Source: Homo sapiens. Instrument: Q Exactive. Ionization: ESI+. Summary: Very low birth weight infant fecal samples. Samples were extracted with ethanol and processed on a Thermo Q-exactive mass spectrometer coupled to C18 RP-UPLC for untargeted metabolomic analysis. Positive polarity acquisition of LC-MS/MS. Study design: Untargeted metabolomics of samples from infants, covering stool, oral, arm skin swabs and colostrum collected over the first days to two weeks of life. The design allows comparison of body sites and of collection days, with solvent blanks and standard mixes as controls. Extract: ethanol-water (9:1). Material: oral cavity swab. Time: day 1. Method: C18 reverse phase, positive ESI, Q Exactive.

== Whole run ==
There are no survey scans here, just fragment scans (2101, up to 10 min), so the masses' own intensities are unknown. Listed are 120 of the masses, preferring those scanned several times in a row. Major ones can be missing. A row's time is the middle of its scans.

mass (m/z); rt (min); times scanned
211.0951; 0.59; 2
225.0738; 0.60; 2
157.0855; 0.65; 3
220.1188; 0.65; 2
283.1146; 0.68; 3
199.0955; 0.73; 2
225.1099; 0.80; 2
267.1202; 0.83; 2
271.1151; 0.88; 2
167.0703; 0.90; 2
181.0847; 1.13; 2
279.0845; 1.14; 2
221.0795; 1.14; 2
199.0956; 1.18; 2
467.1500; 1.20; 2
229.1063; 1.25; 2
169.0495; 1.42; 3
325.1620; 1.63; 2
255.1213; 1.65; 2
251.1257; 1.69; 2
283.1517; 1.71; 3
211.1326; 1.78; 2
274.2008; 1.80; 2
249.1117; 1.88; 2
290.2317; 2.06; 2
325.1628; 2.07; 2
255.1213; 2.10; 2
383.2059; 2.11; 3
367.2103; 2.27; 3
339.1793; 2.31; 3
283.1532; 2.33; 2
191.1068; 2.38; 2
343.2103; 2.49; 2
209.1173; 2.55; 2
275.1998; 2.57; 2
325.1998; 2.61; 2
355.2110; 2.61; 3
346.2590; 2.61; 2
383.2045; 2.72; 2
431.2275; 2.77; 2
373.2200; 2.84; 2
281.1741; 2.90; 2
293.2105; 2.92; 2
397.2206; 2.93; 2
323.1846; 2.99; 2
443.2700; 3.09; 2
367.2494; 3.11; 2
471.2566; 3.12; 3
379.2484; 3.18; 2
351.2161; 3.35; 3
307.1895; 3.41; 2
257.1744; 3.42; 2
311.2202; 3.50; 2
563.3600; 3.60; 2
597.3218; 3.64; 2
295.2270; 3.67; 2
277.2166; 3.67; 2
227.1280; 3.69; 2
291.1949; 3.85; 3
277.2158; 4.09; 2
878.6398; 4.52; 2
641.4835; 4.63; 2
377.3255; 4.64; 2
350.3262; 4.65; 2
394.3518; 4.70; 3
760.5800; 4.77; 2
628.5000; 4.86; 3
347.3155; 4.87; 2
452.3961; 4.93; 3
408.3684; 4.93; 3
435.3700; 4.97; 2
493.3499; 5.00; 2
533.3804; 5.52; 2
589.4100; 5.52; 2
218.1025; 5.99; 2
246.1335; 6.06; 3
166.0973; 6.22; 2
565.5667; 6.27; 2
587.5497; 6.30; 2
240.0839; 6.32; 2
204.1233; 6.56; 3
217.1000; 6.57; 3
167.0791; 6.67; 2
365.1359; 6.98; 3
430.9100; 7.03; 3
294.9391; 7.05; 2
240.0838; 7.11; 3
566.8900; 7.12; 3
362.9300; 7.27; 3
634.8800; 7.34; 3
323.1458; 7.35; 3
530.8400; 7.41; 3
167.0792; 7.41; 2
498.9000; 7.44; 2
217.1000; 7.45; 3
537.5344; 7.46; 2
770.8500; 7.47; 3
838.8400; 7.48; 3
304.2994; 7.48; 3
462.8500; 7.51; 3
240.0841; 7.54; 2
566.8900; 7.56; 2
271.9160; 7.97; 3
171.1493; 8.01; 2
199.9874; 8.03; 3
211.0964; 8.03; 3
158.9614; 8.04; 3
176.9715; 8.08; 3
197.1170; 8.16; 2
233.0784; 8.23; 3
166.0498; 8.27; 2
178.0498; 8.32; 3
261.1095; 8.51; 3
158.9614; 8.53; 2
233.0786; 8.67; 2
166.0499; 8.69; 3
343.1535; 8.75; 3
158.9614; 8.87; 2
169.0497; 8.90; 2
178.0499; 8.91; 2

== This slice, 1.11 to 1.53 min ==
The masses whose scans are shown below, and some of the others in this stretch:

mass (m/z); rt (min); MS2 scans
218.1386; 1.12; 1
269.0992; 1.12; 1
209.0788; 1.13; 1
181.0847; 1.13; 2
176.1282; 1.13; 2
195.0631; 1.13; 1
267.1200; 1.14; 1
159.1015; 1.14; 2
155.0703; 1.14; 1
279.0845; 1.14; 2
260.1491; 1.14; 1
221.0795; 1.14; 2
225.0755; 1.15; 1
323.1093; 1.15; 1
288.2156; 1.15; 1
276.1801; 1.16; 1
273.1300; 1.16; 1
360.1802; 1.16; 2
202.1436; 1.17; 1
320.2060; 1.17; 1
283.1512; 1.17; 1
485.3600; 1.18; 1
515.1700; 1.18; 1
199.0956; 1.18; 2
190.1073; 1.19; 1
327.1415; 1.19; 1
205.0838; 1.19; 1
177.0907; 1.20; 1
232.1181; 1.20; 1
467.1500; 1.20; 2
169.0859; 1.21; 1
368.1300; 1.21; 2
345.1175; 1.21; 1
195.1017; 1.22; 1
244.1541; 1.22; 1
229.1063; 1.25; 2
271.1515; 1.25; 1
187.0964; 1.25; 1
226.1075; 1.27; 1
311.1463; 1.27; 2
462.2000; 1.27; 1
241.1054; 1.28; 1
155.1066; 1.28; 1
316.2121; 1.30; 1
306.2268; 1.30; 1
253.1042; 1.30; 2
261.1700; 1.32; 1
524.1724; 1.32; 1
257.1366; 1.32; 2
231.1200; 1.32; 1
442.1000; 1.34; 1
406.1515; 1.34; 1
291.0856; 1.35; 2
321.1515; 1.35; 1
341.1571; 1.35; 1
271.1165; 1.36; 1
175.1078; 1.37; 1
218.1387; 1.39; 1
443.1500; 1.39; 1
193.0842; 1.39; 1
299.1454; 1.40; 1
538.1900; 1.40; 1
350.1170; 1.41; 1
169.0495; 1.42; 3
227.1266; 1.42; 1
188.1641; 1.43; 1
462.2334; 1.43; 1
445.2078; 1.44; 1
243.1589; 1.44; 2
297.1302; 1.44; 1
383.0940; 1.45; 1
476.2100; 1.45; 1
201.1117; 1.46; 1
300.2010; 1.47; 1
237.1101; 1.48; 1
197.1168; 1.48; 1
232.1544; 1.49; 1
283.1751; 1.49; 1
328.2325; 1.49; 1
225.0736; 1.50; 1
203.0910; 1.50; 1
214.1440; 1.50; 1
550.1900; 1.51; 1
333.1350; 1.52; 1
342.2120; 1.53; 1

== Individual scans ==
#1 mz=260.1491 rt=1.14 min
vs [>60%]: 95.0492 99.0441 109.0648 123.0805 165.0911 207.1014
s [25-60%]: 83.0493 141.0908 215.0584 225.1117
Ion C12H22NO5+, likely [M+NH4]+ of C12H18O5; structure open. Estimated probability 0.87.
Peak formulas, by exact mass: 83.0493 C5H7O+ | 95.0492 C6H7O+ | 99.0441 C5H7O2+ | 109.0648 C7H9O+ | 141.0908 C8H13O2+ | 165.0911 C10H13O2+ | 207.1014 C12H15O3+ | 225.1117 C12H17O4+

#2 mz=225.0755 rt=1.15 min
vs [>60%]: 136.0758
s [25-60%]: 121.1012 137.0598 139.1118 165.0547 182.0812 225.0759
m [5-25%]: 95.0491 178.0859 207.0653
Tentative composition C11H13O5+. Estimated probability 0.79.
Peak formulas, by exact mass: 95.0491 C6H7O+ | 137.0598 C8H9O2+ | 165.0547 C9H9O3+ | 207.0653 C11H11O4+ | 225.0759 C11H13O5+ (precursor)

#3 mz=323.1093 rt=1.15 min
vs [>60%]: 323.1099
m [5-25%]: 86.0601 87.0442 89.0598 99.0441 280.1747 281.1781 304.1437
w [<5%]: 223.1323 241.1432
Small ions: 89.0598 C4H9O2+, 87.0442 C4H7O2+, 86.0601 C4H8NO+.

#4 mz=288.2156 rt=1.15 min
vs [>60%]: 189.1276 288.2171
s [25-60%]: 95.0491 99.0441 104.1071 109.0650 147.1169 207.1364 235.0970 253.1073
Tentative composition C15H30NO4+. This scan alone may not settle the call. Estimated probability 0.71.
Peak formulas, by exact mass: 95.0491 C6H7O+ | 99.0441 C5H7O2+ | 104.1071 C5H14NO+ | 109.0650 C7H9O+ | 147.1169 C11H15+ | 189.1276 C13H17O+ | 288.2171 C15H30NO4+ (precursor)

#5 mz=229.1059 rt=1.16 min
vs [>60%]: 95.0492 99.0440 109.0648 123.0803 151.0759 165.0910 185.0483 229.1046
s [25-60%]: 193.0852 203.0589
Ion C11H17O5+, likely [M+H]+ of C11H16O5; structure open. Estimated probability 0.85.
Peak formulas, by exact mass: 95.0492 C6H7O+ | 99.0440 C5H7O2+ | 109.0648 C7H9O+ | 151.0759 C9H11O2+ | 165.0910 C10H13O2+ | 193.0852 C11H13O3+ | 229.1046 C11H17O5+ (precursor)

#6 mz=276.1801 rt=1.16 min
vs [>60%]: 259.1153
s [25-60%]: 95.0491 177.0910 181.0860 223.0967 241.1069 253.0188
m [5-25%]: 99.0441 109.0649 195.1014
Tentative composition C13H26NO5+. This ion alone may not settle the call.

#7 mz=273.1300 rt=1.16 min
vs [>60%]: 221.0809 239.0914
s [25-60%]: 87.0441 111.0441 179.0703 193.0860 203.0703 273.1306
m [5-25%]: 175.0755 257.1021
Tentative composition C11H22NaO6+. This scan alone may not settle the call.

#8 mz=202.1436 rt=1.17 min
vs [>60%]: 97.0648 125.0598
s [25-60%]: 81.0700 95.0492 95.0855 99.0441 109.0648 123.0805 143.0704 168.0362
Ion C10H20NO3+, likely [M+NH4]+ of C10H16O3; structure open. Estimated probability 0.80.
Peak formulas, by exact mass: 81.0700 C6H9+ | 95.0492 C6H7O+ | 95.0855 C7H11+ | 97.0648 C6H9O+ | 99.0441 C5H7O2+ | 109.0648 C7H9O+ | 125.0598 C7H9O2+ | 143.0704 C7H11O3+

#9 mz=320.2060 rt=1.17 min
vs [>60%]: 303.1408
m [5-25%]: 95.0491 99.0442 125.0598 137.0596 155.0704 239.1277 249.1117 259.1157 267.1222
Tentative composition C15H30NO6+. This ion alone may not settle the call. Some main peaks are unassigned, so the spectrum may be mixed.

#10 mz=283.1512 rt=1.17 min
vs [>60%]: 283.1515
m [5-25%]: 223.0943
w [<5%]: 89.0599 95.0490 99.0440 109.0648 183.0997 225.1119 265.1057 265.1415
Ion C13H24NaO5+, likely [M+Na]+ of C13H24O5; structure open. Estimated probability 0.77.
Peak formulas, by exact mass: 89.0599 C4H9O2+ | 95.0490 C6H7O+ | 99.0440 C5H7O2+ | 109.0648 C7H9O+ | 183.0997 C8H16NaO3+ | 223.0943 C10H16NaO4+ | 265.1415 C13H22NaO4+ | 283.1515 C13H24NaO5+ (precursor)

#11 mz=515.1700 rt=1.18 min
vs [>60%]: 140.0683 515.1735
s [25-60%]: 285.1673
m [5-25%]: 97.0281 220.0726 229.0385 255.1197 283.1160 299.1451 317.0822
Tentative composition C21H32NaO13+. This scan alone may not settle the call.

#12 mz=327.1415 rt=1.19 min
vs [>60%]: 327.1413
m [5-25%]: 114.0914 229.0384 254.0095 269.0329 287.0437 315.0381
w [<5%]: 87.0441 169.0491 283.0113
Small ions: 87.0441 C4H7O2+.

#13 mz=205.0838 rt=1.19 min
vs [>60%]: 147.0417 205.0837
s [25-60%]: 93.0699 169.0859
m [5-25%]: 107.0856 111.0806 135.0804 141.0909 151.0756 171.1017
Tentative composition C10H14NaO3+. This scan alone may not settle the call. Estimated probability 0.86.
Peak formulas, by exact mass: 93.0699 C7H9+ | 107.0856 C8H11+ | 111.0806 C7H11O+ | 141.0909 C8H13O2+ | 147.0417 C7H8NaO2+ | 151.0756 C9H11O2+ | 169.0859 C9H13O3+ | 205.0837 C10H14NaO3+ (precursor)

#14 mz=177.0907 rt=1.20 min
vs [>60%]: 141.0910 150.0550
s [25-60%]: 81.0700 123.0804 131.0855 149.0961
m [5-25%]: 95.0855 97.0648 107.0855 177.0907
The ion is C11H13O2+. Estimated probability 0.99.
Peak formulas, by exact mass: 81.0700 C6H9+ | 95.0855 C7H11+ | 97.0648 C6H9O+ | 107.0855 C8H11+ | 131.0855 C10H11+ | 177.0907 C11H13O2+ (precursor)

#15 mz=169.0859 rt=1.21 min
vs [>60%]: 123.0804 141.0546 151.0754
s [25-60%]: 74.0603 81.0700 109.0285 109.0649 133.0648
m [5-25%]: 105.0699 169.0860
Ion C9H13O3+, likely [M+H]+ of C9H12O3; structure open. Estimated probability 0.88.
Peak formulas, by exact mass: 81.0700 C6H9+ | 105.0699 C8H9+ | 109.0285 C6H5O2+ | 109.0649 C7H9O+ | 133.0648 C9H9O+ | 141.0546 C7H9O3+ | 151.0754 C9H11O2+ | 169.0860 C9H13O3+ (precursor)

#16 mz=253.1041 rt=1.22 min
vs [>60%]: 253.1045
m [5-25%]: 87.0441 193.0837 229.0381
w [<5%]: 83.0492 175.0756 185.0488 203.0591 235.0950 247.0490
Tentative composition C11H18NaO5+. Estimated probability 0.63.
Peak formulas, by exact mass: 83.0492 C5H7O+ | 87.0441 C4H7O2+ | 175.0756 C11H11O2+ | 193.0837 C9H14NaO3+ | 235.0950 C11H16NaO4+ | 253.1045 C11H18NaO5+ (precursor)

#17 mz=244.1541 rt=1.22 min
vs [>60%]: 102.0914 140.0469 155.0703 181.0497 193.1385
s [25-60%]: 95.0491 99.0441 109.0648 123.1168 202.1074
Tentative composition C12H22NO4+. Estimated probability 0.81.
Peak formulas, by exact mass: 95.0491 C6H7O+ | 99.0441 C5H7O2+ | 109.0648 C7H9O+ | 123.1168 C9H15+ | 140.0469 C7H8O3+• | 155.0703 C8H11O3+ | 202.1074 C9H16NO4+

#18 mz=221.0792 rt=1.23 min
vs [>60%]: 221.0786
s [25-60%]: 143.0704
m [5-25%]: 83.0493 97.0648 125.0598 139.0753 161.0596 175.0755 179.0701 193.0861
Tentative composition C10H14NaO4+. Estimated probability 0.61.
Peak formulas, by exact mass: 83.0493 C5H7O+ | 97.0648 C6H9O+ | 125.0598 C7H9O2+ | 139.0753 C8H11O2+ | 143.0704 C7H11O3+ | 161.0596 C10H9O2+ | 179.0701 C10H11O3+ | 221.0786 C10H14NaO4+ (precursor)
Chance of each structure for C10H14O4 [M+Na]+: 3,4-diacetylhexane-2,5-dione, CC(=O)C(C(C)=O)C(C(C)=O)C(C)=O (0.10) | something else (0.90)

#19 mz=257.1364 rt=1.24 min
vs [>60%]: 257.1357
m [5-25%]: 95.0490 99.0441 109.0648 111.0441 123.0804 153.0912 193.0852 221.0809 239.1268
Mass differences fit H2O to 239.1268.

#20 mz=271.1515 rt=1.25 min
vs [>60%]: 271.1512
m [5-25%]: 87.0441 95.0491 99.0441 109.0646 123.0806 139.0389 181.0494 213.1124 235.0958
Small ions: 87.0441 C4H7O2+.

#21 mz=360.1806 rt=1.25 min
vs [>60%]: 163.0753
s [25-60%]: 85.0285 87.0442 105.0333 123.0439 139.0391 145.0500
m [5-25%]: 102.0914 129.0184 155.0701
Tentative composition C20H26NO5+. Estimated probability 0.83.
Peak formulas, by exact mass: 85.0285 C4H5O2+ | 87.0442 C4H7O2+ | 102.0914 C5H12NO+ | 105.0333 C7H5O+ | 123.0439 C7H7O2+ | 129.0184 C5H5O4+ | 139.0391 C7H7O3+ | 145.0500 C6H9O4+ | 155.0701 C8H11O3+ | 163.0753 C10H11O2+
Chance of each structure for C20H22O5 [M+NH4]+: Di(propylene glycol) dibenzoate, CC(COCC(C)OC(=O)c1ccccc1)OC(=O)c1ccccc1 (0.14) | something else (0.86)

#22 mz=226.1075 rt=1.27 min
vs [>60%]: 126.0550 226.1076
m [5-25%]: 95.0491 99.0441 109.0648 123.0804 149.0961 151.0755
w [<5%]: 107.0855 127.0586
Ion C11H16NO4+, likely [M+H]+ of C11H15NO4; structure open. This scan alone may not settle the call. Estimated probability 0.76.
Peak formulas, by exact mass: 95.0491 C6H7O+ | 99.0441 C5H7O2+ | 107.0855 C8H11+ | 109.0648 C7H9O+ | 126.0550 C6H8NO2+ | 151.0755 C9H11O2+ | 226.1076 C11H16NO4+ (precursor)

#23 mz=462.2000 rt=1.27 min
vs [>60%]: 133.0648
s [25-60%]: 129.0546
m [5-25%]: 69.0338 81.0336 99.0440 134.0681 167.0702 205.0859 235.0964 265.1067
Ion C20H32NO11+, likely [M+NH4]+ of C20H28O11; structure open. Estimated probability 0.80.
Peak formulas, by exact mass: 69.0338 C4H5O+ | 81.0336 C5H5O+ | 99.0440 C5H7O2+ | 129.0546 C6H9O3+ | 133.0648 C9H9O+ | 167.0702 C9H11O3+ | 205.0859 C12H13O3+ | 235.0964 C13H15O4+ | 265.1067 C14H17O5+

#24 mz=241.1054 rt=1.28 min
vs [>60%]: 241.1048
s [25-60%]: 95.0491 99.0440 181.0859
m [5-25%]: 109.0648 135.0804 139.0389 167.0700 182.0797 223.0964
Formula candidates: C12H17O5+ 0.83. If right, neutral C12H16O5, [M+H]+. Assuming C12H17O5+: peaks explained: 223.0964 C12H15O4+, 181.0859 C10H13O3+, 167.0700 C9H11O3+, 139.0389 C7H7O3+, 109.0648 C7H9O+, 99.0440 C5H7O2+, 95.0491 C6H7O+.

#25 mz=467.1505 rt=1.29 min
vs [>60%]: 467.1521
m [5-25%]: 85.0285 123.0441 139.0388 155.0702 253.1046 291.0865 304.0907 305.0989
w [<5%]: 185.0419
Tentative composition C20H28NaO11+. This scan alone may not settle the call. Estimated probability 0.68.
Peak formulas, by exact mass: 85.0285 C4H5O2+ | 123.0441 C7H7O2+ | 139.0388 C7H7O3+ | 155.0702 C8H11O3+ | 185.0419 C6H10NaO5+ | 253.1046 C11H18NaO5+ | 291.0865 C15H15O6+ | 304.0907 C14H17NaO6+• | 305.0989 C14H18NaO6+ | 467.1521 C20H28NaO11+ (precursor)
Chance of each structure for C20H28O11 [M+Na]+: C=CC1C(OC2OC(CO)C(O)C(O)C2O)OC=C(C(=O)OC)C1C=CCC(=O)OC (0.13) | something else (0.87)

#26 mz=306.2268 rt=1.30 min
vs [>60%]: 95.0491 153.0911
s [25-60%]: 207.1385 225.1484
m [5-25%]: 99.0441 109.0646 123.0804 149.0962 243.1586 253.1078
Tentative composition C15H32NO5+. Estimated probability 0.69.
Peak formulas, by exact mass: 95.0491 C6H7O+ | 99.0441 C5H7O2+ | 109.0646 C7H9O+ | 153.0911 C9H13O2+ | 207.1385 C13H19O2+ | 225.1484 C13H21O3+ | 243.1586 C13H23O4+

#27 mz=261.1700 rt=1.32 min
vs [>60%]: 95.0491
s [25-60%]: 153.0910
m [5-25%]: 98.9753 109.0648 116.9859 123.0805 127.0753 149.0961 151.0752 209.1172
Tentative composition C13H25O5+. Estimated probability 0.61.
Peak formulas, by exact mass: 95.0491 C6H7O+ | 109.0648 C7H9O+ | 127.0753 C7H11O2+ | 209.1172 C12H17O3+

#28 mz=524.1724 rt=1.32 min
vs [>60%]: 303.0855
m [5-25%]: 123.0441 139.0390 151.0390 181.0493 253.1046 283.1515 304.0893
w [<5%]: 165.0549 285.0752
Tentative composition C24H30NO12+. This scan alone may not settle the call. Estimated probability 0.55.
Peak formulas, by exact mass: 123.0441 C7H7O2+ | 139.0390 C7H7O3+ | 151.0390 C8H7O3+ | 165.0549 C9H9O3+ | 181.0493 C9H9O4+ | 303.0855 C16H15O6+

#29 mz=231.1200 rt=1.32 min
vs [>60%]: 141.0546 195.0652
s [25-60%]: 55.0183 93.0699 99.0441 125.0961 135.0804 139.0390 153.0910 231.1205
Small ions: 93.0699 C7H9+.

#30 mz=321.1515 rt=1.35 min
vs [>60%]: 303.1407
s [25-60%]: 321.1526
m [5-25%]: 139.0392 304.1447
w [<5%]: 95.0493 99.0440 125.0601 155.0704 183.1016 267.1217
Mass differences fit H2O to 303.1407. Small ions: 139.0392 C7H7O3+. Formula candidates: C18H25O3S+ 0.30.

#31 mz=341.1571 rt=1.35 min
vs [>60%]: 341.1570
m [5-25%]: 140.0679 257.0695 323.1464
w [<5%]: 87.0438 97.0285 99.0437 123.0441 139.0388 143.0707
Mass differences fit H2O to 323.1464. Small ions: 143.0707 C7H11O3+, 87.0438 C4H7O2+.

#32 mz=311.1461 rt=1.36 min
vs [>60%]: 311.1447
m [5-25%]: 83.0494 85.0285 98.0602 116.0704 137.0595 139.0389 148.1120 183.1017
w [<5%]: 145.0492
Tentative composition C14H24NaO6+. This scan alone may not settle the call. Estimated probability 0.74.
Peak formulas, by exact mass: 83.0494 C5H7O+ | 85.0285 C4H5O2+ | 137.0595 C8H9O2+ | 139.0389 C7H7O3+ | 145.0492 C6H9O4+ | 183.1017 C10H15O3+ | 311.1447 C14H24NaO6+ (precursor)

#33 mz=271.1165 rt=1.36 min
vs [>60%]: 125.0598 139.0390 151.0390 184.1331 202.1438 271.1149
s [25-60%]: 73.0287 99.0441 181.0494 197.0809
Tentative composition C11H20NaO6+. This ion alone may not settle the call. Estimated probability 0.60.
Peak formulas, by exact mass: 73.0287 C3H5O2+ | 99.0441 C5H7O2+ | 125.0598 C7H9O2+ | 139.0390 C7H7O3+ | 151.0390 C8H7O3+ | 197.0809 C10H13O4+ | 271.1149 C11H20NaO6+ (precursor)

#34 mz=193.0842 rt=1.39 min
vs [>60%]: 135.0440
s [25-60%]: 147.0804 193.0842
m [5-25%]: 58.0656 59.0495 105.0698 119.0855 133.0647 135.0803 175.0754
Tentative composition C9H14NaO3+. The call may need more than this one scan.

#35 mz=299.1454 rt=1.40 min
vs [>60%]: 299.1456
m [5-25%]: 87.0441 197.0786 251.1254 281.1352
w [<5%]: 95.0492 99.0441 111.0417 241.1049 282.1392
Ion C13H24NaO6+, likely [M+Na]+ of C13H24O6; structure open. This scan alone may not settle the call. Estimated probability 0.78.
Peak formulas, by exact mass: 87.0441 C4H7O2+ | 95.0492 C6H7O+ | 99.0441 C5H7O2+ | 111.0417 C4H8NaO2+ | 197.0786 C8H14NaO4+ | 241.1049 C10H18NaO5+ | 251.1254 C12H20NaO4+ | 281.1352 C13H22NaO5+ | 299.1456 C13H24NaO6+ (precursor)

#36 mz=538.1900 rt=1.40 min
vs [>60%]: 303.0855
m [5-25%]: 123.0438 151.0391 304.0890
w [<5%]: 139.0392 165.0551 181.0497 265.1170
Formula candidates: C23H33NNaO12+ 0.58. If right, neutral C23H33NO12, [M+Na]+. Assuming C23H33NNaO12+: assigned product ions: 181.0497 C9H9O4+, 151.0391 C8H7O3+, 139.0392 C7H7O3+, 123.0438 C7H7O2+.

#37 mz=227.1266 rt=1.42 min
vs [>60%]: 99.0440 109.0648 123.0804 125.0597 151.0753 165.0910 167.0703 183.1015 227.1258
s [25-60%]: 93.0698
Formula candidates: C12H19O4+ 0.90. Assuming C12H19O4+: assigned product ions: 183.1015 C10H15O3+, 167.0703 C9H11O3+, 165.0910 C10H13O2+, 151.0753 C9H11O2+, 125.0597 C7H9O2+, 109.0648 C7H9O+, 99.0440 C5H7O2+, 93.0698 C7H9+.

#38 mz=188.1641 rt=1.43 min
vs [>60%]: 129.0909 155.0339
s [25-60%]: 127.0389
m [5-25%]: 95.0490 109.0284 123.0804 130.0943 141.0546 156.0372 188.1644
Ion C10H22NO2+, likely [M]+ of C10H22NO2; structure open. Some main peaks are unassigned, so the spectrum may be mixed.

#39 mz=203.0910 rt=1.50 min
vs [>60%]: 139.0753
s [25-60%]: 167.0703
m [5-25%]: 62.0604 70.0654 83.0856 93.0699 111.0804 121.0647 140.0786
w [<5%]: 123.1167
Ion C9H15O5+, likely [M+H]+ of C9H14O5; structure open. Estimated probability 0.86.
Peak formulas, by exact mass: 83.0856 C6H11+ | 93.0699 C7H9+ | 111.0804 C7H11O+ | 121.0647 C8H9O+ | 139.0753 C8H11O2+ | 167.0703 C9H11O3+

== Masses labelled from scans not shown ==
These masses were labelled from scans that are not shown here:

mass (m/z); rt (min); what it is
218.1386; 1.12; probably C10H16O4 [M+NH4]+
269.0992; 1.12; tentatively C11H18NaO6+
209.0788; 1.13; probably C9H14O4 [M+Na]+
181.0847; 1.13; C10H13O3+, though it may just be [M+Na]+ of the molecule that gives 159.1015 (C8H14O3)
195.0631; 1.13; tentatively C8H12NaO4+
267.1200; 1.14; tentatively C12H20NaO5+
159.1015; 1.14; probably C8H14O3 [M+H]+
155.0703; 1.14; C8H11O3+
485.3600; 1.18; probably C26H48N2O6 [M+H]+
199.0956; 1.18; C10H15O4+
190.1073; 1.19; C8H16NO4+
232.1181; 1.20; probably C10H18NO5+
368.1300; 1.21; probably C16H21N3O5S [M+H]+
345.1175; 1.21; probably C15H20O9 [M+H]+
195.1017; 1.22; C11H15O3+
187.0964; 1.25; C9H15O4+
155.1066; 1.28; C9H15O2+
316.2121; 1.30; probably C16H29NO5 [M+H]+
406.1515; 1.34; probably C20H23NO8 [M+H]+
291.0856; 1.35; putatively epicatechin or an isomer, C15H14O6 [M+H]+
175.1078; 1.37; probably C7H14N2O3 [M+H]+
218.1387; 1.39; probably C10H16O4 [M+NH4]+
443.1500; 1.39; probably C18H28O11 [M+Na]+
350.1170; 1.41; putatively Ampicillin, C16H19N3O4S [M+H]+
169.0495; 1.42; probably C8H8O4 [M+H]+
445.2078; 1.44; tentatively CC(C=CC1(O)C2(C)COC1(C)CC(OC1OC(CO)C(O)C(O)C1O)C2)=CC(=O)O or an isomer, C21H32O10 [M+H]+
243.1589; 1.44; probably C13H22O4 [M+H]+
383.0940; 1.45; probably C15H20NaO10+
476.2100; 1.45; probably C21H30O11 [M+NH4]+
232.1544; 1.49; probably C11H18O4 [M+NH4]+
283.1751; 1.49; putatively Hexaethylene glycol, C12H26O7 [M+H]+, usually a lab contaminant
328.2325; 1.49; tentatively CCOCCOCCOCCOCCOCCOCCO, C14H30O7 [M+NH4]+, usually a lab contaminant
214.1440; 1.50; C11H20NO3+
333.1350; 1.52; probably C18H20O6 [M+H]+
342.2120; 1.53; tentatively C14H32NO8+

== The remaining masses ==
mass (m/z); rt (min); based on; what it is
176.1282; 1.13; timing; probably [M+NH4]+ of the molecule that gives 159.1015 (C8H14O3)
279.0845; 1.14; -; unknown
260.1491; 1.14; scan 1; probably C12H18O5 [M+NH4]+
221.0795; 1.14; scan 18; tentatively C10H14NaO4+
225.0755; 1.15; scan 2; tentatively C11H13O5+
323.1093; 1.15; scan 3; unknown
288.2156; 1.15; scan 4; tentatively C15H30NO4+
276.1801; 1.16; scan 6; tentatively C13H26NO5+
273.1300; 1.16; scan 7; tentatively C11H22NaO6+
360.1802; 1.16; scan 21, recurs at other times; tentatively C20H26NO5+ (perhaps background, or a peak's tail)
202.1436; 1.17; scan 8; probably C10H16O3 [M+NH4]+
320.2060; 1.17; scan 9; tentatively C15H30NO6+ (the spectrum may be mixed)
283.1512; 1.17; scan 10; probably C13H24O5 [M+Na]+
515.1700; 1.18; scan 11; tentatively C21H32NaO13+
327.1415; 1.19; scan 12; unknown
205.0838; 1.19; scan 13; tentatively C10H14NaO3+
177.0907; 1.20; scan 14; C11H13O2+
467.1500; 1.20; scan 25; tentatively C20H28NaO11+
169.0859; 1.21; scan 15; probably C9H12O3 [M+H]+
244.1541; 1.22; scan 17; tentatively C12H22NO4+
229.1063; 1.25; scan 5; probably C11H16O5 [M+H]+
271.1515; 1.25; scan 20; unknown
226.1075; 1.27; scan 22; probably C11H15NO4 [M+H]+
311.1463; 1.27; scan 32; tentatively C14H24NaO6+
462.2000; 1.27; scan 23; probably C20H28O11 [M+NH4]+
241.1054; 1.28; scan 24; unknown
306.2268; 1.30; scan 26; tentatively C15H32NO5+
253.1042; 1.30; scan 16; tentatively C11H18NaO5+
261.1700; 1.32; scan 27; tentatively C13H25O5+
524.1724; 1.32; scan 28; tentatively C24H30NO12+
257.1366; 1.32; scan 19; unknown
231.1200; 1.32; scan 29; unknown
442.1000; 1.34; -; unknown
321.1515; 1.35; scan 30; unknown
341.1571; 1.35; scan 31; unknown
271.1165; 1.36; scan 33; tentatively C11H20NaO6+
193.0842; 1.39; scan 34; tentatively C9H14NaO3+
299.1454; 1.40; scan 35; probably C13H24O6 [M+Na]+
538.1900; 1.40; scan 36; unknown
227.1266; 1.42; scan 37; unknown
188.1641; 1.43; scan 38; probably C10H22NO2 [M]+ (the spectrum may be mixed)
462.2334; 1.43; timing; probably [M+NH4]+ of the molecule that gives 445.2078 (C21H32O10)
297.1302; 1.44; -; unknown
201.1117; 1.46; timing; probably [M+H]+ of the molecule that gives 218.1387 (C10H16O4)
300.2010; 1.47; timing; probably [M+NH4]+ of the molecule that gives 283.1751 (putatively Hexaethylene glycol), usually a lab contaminant
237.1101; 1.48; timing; probably [M+Na]+ of the molecule that gives 232.1544 (C11H18O4)
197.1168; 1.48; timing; probably [M+H-H2O]+ of the molecule that gives 232.1544 (C11H18O4)
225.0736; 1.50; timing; probably [M+Na]+ of the molecule that gives 203.0910 (C9H14O5)
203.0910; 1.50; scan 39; probably C9H14O5 [M+H]+
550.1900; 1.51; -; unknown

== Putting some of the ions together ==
- At 1.14 min, 2 masses probably come from one molecule, C8H14O3: 159.1015 [M+H]+ and 176.1282 [M+NH4]+.
- At 1.39 min, 2 masses probably come from one molecule, C10H16O4: 218.1387 [M+NH4]+ and 201.1117 [M+H]+.
- At 1.44 min, 2 masses probably come from one molecule, tentatively CC(C=CC1(O)C2(C)COC1(C)CC(OC1OC(CO)C(O)C(O)C1O)C2)=CC(=O)O or an isomer (C21H32O10): 445.2078 [M+H]+ and 462.2334 [M+NH4]+.
- At 1.49 min, 3 masses probably come from one molecule, C11H18O4: 232.1544 [M+NH4]+, 237.1101 [M+Na]+ and 197.1168 [M+H-H2O]+.
- At 1.49 min, 2 masses probably come from one molecule, putatively Hexaethylene glycol (C12H26O7), usually a lab contaminant: 283.1751 [M+H]+ and 300.2010 [M+NH4]+.
- At 1.50 min, 2 masses probably come from one molecule, C9H14O5: 203.0910 [M+H]+ and 225.0736 [M+Na]+.